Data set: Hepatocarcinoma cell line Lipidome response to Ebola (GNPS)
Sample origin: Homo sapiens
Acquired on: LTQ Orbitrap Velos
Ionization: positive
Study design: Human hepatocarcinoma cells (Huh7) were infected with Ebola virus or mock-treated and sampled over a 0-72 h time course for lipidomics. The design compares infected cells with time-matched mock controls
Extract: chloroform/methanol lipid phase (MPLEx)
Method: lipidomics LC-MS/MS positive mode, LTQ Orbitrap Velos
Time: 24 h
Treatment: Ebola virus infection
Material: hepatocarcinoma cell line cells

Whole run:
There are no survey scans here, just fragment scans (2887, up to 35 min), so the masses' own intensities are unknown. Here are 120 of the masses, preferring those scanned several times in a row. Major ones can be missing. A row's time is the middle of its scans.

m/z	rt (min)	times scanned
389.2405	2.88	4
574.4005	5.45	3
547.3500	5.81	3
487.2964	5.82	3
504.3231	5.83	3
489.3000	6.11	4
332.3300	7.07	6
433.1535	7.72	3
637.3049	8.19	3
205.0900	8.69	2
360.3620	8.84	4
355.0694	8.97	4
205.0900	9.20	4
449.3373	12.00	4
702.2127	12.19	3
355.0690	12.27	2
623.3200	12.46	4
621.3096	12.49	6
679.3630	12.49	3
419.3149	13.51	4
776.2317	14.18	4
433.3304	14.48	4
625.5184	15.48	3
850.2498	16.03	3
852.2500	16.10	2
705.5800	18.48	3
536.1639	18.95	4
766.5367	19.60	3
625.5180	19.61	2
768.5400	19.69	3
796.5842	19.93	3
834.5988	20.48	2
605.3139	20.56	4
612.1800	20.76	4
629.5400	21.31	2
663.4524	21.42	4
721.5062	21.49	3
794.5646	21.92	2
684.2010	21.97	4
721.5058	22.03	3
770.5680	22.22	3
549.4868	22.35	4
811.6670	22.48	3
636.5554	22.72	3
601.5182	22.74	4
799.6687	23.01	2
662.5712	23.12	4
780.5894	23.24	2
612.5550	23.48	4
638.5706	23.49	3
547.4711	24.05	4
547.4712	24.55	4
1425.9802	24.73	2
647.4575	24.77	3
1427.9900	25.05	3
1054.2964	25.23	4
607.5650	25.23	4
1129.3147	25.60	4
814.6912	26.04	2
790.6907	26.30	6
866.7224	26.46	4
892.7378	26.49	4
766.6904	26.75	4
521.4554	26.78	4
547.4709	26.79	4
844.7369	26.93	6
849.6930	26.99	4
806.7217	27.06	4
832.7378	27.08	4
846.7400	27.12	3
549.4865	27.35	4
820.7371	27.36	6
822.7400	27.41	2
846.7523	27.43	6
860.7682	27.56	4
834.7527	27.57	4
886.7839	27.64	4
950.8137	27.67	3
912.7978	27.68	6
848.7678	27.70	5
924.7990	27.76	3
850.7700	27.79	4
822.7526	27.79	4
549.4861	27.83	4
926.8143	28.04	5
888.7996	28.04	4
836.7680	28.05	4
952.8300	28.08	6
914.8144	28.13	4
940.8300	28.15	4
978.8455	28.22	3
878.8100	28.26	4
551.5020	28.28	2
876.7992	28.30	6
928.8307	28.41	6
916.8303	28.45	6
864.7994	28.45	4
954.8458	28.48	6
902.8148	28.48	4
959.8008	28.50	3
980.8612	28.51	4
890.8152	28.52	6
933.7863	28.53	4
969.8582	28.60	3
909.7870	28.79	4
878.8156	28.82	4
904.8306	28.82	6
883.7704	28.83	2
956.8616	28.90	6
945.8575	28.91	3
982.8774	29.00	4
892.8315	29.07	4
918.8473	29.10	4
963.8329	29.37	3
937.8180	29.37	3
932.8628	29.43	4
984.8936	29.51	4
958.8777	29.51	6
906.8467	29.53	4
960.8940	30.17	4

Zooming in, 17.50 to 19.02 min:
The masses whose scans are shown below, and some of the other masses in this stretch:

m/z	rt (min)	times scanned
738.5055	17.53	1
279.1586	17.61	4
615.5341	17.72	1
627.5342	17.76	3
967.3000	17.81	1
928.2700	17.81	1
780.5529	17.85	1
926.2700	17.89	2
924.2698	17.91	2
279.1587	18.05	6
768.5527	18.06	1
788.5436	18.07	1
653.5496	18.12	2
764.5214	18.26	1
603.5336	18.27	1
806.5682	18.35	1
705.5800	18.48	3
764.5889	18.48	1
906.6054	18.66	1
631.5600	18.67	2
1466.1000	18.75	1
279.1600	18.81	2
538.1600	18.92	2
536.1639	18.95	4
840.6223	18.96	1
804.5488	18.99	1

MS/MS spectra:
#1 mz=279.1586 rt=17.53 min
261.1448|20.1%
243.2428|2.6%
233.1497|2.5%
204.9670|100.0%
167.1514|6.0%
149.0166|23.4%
The ion is C16H23O4+. This scan alone may not settle the call. Much of the strong signal is not assigned to this ion.

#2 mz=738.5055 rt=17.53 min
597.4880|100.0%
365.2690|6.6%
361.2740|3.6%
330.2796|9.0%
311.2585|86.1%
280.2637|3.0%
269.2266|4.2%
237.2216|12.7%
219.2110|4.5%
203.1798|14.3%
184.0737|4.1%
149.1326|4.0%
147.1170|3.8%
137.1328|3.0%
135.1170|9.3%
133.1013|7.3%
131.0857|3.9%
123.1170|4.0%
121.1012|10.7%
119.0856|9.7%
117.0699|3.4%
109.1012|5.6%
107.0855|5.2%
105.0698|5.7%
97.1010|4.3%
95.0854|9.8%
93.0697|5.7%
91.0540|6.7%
Fragments are those of a phosphatidylethanolamine. Mass fits PE 36:5, C41H72NO8P, as [M+H]+. Sum composition; the individual chains are not resolved.
Peak formulas, by exact mass:
  m/z 91.0540 C7H7+
  m/z 93.0697 C7H9+
  m/z 95.0854 C7H11+
  m/z 97.1010 C7H13+
  m/z 105.0698 C8H9+
  m/z 107.0855 C8H11+
  m/z 109.1012 C8H13+
  m/z 119.0856 C9H11+
  m/z 121.1012 C9H13+
  m/z 123.1170 C9H15+
  m/z 133.1013 C10H13+
  m/z 135.1170 C10H15+
  m/z 149.1326 C11H17+
  m/z 203.1798 C15H23+
  m/z 219.2110 C16H27+
  m/z 237.2216 C16H29O+
  m/z 269.2266 C20H29+
  m/z 311.2585 C19H35O3+
  m/z 330.2796 C22H36NO+
  m/z 365.2690 C22H37O4+
  m/z 597.4880 C39H65O4+

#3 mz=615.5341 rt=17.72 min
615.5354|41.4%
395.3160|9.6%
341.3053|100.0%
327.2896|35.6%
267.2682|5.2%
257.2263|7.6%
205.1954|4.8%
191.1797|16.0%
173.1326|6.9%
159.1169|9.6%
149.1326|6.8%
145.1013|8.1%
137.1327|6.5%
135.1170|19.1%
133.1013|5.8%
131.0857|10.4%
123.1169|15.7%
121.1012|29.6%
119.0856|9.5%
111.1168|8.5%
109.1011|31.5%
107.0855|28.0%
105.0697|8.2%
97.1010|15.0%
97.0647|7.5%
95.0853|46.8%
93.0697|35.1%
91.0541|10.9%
Ion formula probably C40H71O4+. Estimated probability 0.87. Class: Glycerolipids.
Peak formulas, by exact mass:
  m/z 91.0541 C7H7+
  m/z 93.0697 C7H9+
  m/z 95.0853 C7H11+
  m/z 97.0647 C6H9O+
  m/z 97.1010 C7H13+
  m/z 105.0697 C8H9+
  m/z 107.0855 C8H11+
  m/z 109.1011 C8H13+
  m/z 111.1168 C8H15+
  m/z 119.0856 C9H11+
  m/z 121.1012 C9H13+
  m/z 123.1169 C9H15+
  m/z 131.0857 C10H11+
  m/z 133.1013 C10H13+
  m/z 135.1170 C10H15+
  m/z 137.1327 C10H17+
  m/z 145.1013 C11H13+
  m/z 149.1326 C11H17+
  m/z 159.1169 C12H15+
  m/z 173.1326 C13H17+
  m/z 191.1797 C14H23+
  m/z 205.1954 C15H25+
  m/z 257.2263 C19H29+
  m/z 267.2682 C18H35O+
  m/z 327.2896 C20H39O3+
  m/z 341.3053 C21H41O3+
  m/z 395.3160 C24H43O4+
  m/z 615.5354 C40H71O4+ (precursor)

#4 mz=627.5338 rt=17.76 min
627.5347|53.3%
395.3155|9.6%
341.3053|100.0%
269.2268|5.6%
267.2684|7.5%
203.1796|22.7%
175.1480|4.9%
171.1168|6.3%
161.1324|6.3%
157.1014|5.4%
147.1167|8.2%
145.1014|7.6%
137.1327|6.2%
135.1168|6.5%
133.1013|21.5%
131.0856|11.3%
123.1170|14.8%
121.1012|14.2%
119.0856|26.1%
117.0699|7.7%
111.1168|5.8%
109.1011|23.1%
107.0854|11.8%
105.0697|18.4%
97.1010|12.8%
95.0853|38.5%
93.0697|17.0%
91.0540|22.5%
Ion formula probably C41H71O4+.
Peak formulas, by exact mass:
  m/z 91.0540 C7H7+
  m/z 93.0697 C7H9+
  m/z 95.0853 C7H11+
  m/z 97.1010 C7H13+
  m/z 105.0697 C8H9+
  m/z 107.0854 C8H11+
  m/z 109.1011 C8H13+
  m/z 111.1168 C8H15+
  m/z 117.0699 C9H9+
  m/z 119.0856 C9H11+
  m/z 121.1012 C9H13+
  m/z 123.1170 C9H15+
  m/z 131.0856 C10H11+
  m/z 133.1013 C10H13+
  m/z 135.1168 C10H15+
  m/z 137.1327 C10H17+
  m/z 145.1014 C11H13+
  m/z 147.1167 C11H15+
  m/z 157.1014 C12H13+
  m/z 161.1324 C12H17+
  m/z 171.1168 C13H15+
  m/z 175.1480 C13H19+
  m/z 203.1796 C15H23+
  m/z 267.2684 C18H35O+
  m/z 269.2268 C20H29+
  m/z 341.3053 C21H41O3+
  m/z 395.3155 C24H43O4+
  m/z 627.5347 C41H71O4+ (precursor)

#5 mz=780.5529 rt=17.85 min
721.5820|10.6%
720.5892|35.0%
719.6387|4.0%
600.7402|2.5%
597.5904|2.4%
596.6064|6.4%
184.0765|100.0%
Likely the lipid PC 36:5 (C44H78NO8P, [M+H]+). Estimated probability 0.86.
Peak formulas, by exact mass:
  m/z 184.0765 C12H10NO+

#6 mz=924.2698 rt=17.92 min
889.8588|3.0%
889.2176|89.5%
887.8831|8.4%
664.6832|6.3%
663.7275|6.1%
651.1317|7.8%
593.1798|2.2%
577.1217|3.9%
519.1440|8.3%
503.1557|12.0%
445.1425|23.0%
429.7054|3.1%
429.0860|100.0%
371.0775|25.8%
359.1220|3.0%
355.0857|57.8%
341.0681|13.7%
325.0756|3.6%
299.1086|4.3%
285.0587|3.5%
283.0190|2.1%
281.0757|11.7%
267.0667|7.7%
Likely siloxane background ion. This scan alone may not settle the call. Estimated probability 0.93.

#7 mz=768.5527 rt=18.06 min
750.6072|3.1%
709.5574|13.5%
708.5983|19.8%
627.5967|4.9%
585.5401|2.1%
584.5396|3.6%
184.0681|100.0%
Ion formula probably C43H79NO8P+. This scan alone may not settle the call. Much of the strong signal is not assigned to this ion.

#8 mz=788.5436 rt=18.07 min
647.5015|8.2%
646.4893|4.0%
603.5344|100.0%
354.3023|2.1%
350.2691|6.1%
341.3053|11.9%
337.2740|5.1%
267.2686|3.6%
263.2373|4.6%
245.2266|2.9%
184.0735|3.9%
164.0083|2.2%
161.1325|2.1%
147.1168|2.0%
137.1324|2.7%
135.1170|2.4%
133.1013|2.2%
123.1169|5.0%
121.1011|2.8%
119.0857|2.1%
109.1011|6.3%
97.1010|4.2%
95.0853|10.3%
[M+H]+ of PS 36:2, C42H78NO10P (rule-based lipid annotation). Only the total of carbons and double bonds is known.
Peak formulas, by exact mass:
  m/z 95.0853 C7H11+
  m/z 97.1010 C7H13+
  m/z 109.1011 C8H13+
  m/z 123.1169 C9H15+
  m/z 263.2373 C18H31O+
  m/z 337.2740 C21H37O3+
  m/z 341.3053 C21H41O3+
  m/z 350.2691 C21H36NO3+
  m/z 603.5344 C39H71O4+
  m/z 647.5015 C36H72O7P+

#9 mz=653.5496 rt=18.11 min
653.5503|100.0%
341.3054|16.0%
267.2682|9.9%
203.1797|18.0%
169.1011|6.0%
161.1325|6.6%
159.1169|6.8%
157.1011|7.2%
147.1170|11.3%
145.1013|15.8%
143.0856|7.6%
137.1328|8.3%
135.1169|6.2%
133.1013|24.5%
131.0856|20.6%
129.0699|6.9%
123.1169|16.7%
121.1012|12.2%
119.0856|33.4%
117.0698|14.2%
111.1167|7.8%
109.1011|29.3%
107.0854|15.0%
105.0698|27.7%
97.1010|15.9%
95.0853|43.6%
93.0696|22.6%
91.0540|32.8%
The ion is C43H73O4+. Estimated probability 0.98.
Peak formulas, by exact mass:
  m/z 91.0540 C7H7+
  m/z 93.0696 C7H9+
  m/z 95.0853 C7H11+
  m/z 97.1010 C7H13+
  m/z 105.0698 C8H9+
  m/z 107.0854 C8H11+
  m/z 109.1011 C8H13+
  m/z 111.1167 C8H15+
  m/z 117.0698 C9H9+
  m/z 119.0856 C9H11+
  m/z 121.1012 C9H13+
  m/z 123.1169 C9H15+
  m/z 129.0699 C10H9+
  m/z 131.0856 C10H11+
  m/z 133.1013 C10H13+
  m/z 135.1169 C10H15+
  m/z 137.1328 C10H17+
  m/z 143.0856 C11H11+
  m/z 145.1013 C11H13+
  m/z 147.1170 C11H15+
  m/z 157.1011 C12H13+
  m/z 159.1169 C12H15+
  m/z 161.1325 C12H17+
  m/z 169.1011 C13H13+
  m/z 203.1797 C15H23+
  m/z 267.2682 C18H35O+
  m/z 341.3054 C21H41O3+
  m/z 653.5503 C43H73O4+ (precursor)

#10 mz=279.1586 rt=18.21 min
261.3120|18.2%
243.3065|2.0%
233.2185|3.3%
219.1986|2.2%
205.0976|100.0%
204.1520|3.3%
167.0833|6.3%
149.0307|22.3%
The ion is C16H23O4+. This scan alone may not settle the call. Much of the strong signal is not assigned to this ion.

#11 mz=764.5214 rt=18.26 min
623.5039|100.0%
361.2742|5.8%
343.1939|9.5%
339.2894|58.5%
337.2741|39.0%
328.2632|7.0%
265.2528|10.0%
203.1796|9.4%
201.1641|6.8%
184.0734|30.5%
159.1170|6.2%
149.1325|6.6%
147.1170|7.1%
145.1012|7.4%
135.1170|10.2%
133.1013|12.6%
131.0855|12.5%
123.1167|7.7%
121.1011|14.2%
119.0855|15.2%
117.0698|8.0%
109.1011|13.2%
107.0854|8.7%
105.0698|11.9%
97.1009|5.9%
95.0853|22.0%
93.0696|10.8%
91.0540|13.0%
The ion is C43H75NO8P+. Estimated probability 1.00.
Peak formulas, by exact mass:
  m/z 91.0540 C7H7+
  m/z 93.0696 C7H9+
  m/z 95.0853 C7H11+
  m/z 97.1009 C7H13+
  m/z 105.0698 C8H9+
  m/z 107.0854 C8H11+
  m/z 109.1011 C8H13+
  m/z 117.0698 C9H9+
  m/z 119.0855 C9H11+
  m/z 121.1011 C9H13+
  m/z 123.1167 C9H15+
  m/z 131.0855 C10H11+
  m/z 133.1013 C10H13+
  m/z 135.1170 C10H15+
  m/z 145.1012 C11H13+
  m/z 147.1170 C11H15+
  m/z 149.1325 C11H17+
  m/z 159.1170 C12H15+
  m/z 184.0734 C5H15NO4P+
  m/z 201.1641 C15H21+
  m/z 203.1796 C15H23+
  m/z 265.2528 C18H33O+
  m/z 328.2632 C22H34NO+
  m/z 337.2741 C21H37O3+
  m/z 339.2894 C21H39O3+
  m/z 361.2742 C23H37O3+
  m/z 623.5039 C41H67O4+

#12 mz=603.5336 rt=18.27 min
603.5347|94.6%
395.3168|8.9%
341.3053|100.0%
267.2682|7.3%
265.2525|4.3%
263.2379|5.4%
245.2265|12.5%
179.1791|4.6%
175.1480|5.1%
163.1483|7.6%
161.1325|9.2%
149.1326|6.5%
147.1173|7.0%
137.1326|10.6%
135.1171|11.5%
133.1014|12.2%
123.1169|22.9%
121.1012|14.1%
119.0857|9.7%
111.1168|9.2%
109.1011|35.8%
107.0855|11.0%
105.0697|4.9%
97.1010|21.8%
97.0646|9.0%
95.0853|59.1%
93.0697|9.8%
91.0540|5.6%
Ion formula probably C39H71O4+.
Peak formulas, by exact mass:
  m/z 91.0540 C7H7+
  m/z 93.0697 C7H9+
  m/z 95.0853 C7H11+
  m/z 97.0646 C6H9O+
  m/z 97.1010 C7H13+
  m/z 105.0697 C8H9+
  m/z 107.0855 C8H11+
  m/z 109.1011 C8H13+
  m/z 111.1168 C8H15+
  m/z 119.0857 C9H11+
  m/z 121.1012 C9H13+
  m/z 123.1169 C9H15+
  m/z 133.1014 C10H13+
  m/z 135.1171 C10H15+
  m/z 137.1326 C10H17+
  m/z 147.1173 C11H15+
  m/z 149.1326 C11H17+
  m/z 161.1325 C12H17+
  m/z 163.1483 C12H19+
  m/z 175.1480 C13H19+
  m/z 179.1791 C13H23+
  m/z 245.2265 C18H29+
  m/z 263.2379 C18H31O+
  m/z 265.2525 C18H33O+
  m/z 267.2682 C18H35O+
  m/z 341.3053 C21H41O3+
  m/z 395.3168 C24H43O4+
  m/z 603.5347 C39H71O4+ (precursor)

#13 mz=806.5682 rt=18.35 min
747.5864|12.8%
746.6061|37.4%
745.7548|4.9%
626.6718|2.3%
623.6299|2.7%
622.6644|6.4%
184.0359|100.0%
Ion formula probably C46H81NO8P+. Estimated probability 0.73.
Peak formulas, by exact mass:
  m/z 184.0359 C8H8O5+•

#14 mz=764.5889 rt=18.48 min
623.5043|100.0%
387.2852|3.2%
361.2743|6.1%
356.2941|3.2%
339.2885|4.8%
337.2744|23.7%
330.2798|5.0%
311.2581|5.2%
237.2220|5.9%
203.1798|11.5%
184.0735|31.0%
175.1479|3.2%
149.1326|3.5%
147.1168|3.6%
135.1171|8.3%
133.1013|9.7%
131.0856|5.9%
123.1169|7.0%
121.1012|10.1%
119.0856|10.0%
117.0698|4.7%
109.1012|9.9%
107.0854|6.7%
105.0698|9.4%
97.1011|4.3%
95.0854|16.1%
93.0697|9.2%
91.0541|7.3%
Small ions: 135.1171 C10H15+, 133.1013 C10H13+, 131.0856 C10H11+, 123.1169 C9H15+, 121.1012 C9H13+, 119.0856 C9H11+, 109.1012 C8H13+, 107.0854 C8H11+, 105.0698 C8H9+, 95.0854 C7H11+, 93.0697 C7H9+, 91.0541 C7H7+. No confident formula. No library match.

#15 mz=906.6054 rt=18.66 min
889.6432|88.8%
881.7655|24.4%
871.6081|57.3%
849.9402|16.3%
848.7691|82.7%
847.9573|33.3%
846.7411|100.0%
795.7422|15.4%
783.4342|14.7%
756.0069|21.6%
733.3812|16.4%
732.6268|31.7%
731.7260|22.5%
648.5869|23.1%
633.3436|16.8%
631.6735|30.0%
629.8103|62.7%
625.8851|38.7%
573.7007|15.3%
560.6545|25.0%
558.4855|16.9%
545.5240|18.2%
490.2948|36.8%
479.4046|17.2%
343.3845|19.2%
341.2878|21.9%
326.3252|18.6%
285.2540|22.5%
Ion formula probably C47H89NO13P+. This scan alone may not settle the call. Much of the strong signal is not assigned to this ion.

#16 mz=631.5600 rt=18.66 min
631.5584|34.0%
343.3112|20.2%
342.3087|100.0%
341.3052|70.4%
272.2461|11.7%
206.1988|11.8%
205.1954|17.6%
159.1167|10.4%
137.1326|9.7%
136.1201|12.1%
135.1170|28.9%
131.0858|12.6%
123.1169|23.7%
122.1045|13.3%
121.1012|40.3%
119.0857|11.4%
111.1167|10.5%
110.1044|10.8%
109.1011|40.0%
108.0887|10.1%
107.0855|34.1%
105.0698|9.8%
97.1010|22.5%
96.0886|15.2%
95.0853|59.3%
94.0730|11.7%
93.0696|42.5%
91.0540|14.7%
Small ions: 159.1167 C12H15+, 137.1326 C10H17+, 135.1170 C10H15+, 131.0858 C10H11+, 123.1169 C9H15+, 121.1012 C9H13+, 119.0857 C9H11+, 111.1167 C8H15+, 109.1011 C8H13+, 107.0855 C8H11+, 105.0698 C8H9+, 97.1010 C7H13+, 95.0853 C7H11+, 93.0696 C7H9+, 91.0540 C7H7+. No confident formula. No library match.

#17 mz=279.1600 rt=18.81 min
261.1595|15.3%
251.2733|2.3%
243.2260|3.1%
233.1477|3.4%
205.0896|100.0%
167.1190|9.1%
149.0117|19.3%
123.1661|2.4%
Ion formula probably C16H23O4+. Much of the strong signal is not assigned to this ion.

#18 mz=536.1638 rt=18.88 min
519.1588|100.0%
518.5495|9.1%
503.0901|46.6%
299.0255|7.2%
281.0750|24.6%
Likely siloxane background ion. This scan alone may not settle the call. Estimated probability 0.93.

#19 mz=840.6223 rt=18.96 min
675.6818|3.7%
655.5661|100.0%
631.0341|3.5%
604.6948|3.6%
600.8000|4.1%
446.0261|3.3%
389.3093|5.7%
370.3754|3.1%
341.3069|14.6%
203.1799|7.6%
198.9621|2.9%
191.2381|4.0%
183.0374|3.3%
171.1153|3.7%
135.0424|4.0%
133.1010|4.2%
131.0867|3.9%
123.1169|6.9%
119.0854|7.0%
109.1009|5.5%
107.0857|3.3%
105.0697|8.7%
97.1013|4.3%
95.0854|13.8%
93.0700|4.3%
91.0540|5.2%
Small ions: 123.1169 C9H15+, 119.0854 C9H11+, 109.1009 C8H13+, 105.0697 C8H9+, 95.0854 C7H11+, 91.0540 C7H7+. No confident formula. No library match.

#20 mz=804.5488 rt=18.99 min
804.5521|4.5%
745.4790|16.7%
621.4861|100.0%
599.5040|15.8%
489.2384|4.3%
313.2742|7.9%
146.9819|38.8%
C44H80NNaO8P+; most likely C44H80NO8P as [M+Na]+. No structure assigned. Estimated probability 0.95.
Peak formulas, by exact mass:
  m/z 146.9819 C2H5NaO4P+
  m/z 313.2742 C19H37O3+
  m/z 489.2384 C25H39NaO6P+
  m/z 599.5040 C39H67O4+
  m/z 745.4790 C41H71NaO8P+ (loss of C3H9N)
  m/z 804.5521 C44H80NNaO8P+ (precursor)

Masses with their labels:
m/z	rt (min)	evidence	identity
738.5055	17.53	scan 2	PE 36:5, C41H72NO8P [M+H]+
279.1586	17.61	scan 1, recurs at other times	probably C16H23O4+ (the spectrum may be mixed) (perhaps background, or a peak's tail)
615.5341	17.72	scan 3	tentatively C40H71O4+
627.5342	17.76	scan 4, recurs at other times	tentatively C41H71O4+ (perhaps background, or a peak's tail)
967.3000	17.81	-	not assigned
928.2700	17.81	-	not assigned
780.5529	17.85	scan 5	likely PC 36:5, C44H78NO8P [M+H]+
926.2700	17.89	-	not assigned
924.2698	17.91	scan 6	probably a siloxane background ion
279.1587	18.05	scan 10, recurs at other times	probably C16H23O4+ (the spectrum may be mixed) (perhaps background, or a peak's tail)
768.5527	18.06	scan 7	tentatively C43H79NO8P+ (the spectrum may be mixed)
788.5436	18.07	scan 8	PS 36:2, C42H78NO10P [M+H]+
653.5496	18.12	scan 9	C43H73O4+
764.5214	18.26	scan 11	C43H75NO8P+
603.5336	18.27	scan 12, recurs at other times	tentatively C39H71O4+ (perhaps background, or a peak's tail)
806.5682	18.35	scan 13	tentatively C46H81NO8P+
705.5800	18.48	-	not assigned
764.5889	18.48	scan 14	not assigned
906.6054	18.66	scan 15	tentatively C47H89NO13P+ (the spectrum may be mixed)
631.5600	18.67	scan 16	not assigned
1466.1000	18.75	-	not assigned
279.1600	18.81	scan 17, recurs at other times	tentatively C16H23O4+ (the spectrum may be mixed) (perhaps background, or a peak's tail)
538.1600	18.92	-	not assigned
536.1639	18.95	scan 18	probably a siloxane background ion
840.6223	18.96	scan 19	not assigned
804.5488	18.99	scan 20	probably C44H80NO8P [M+Na]+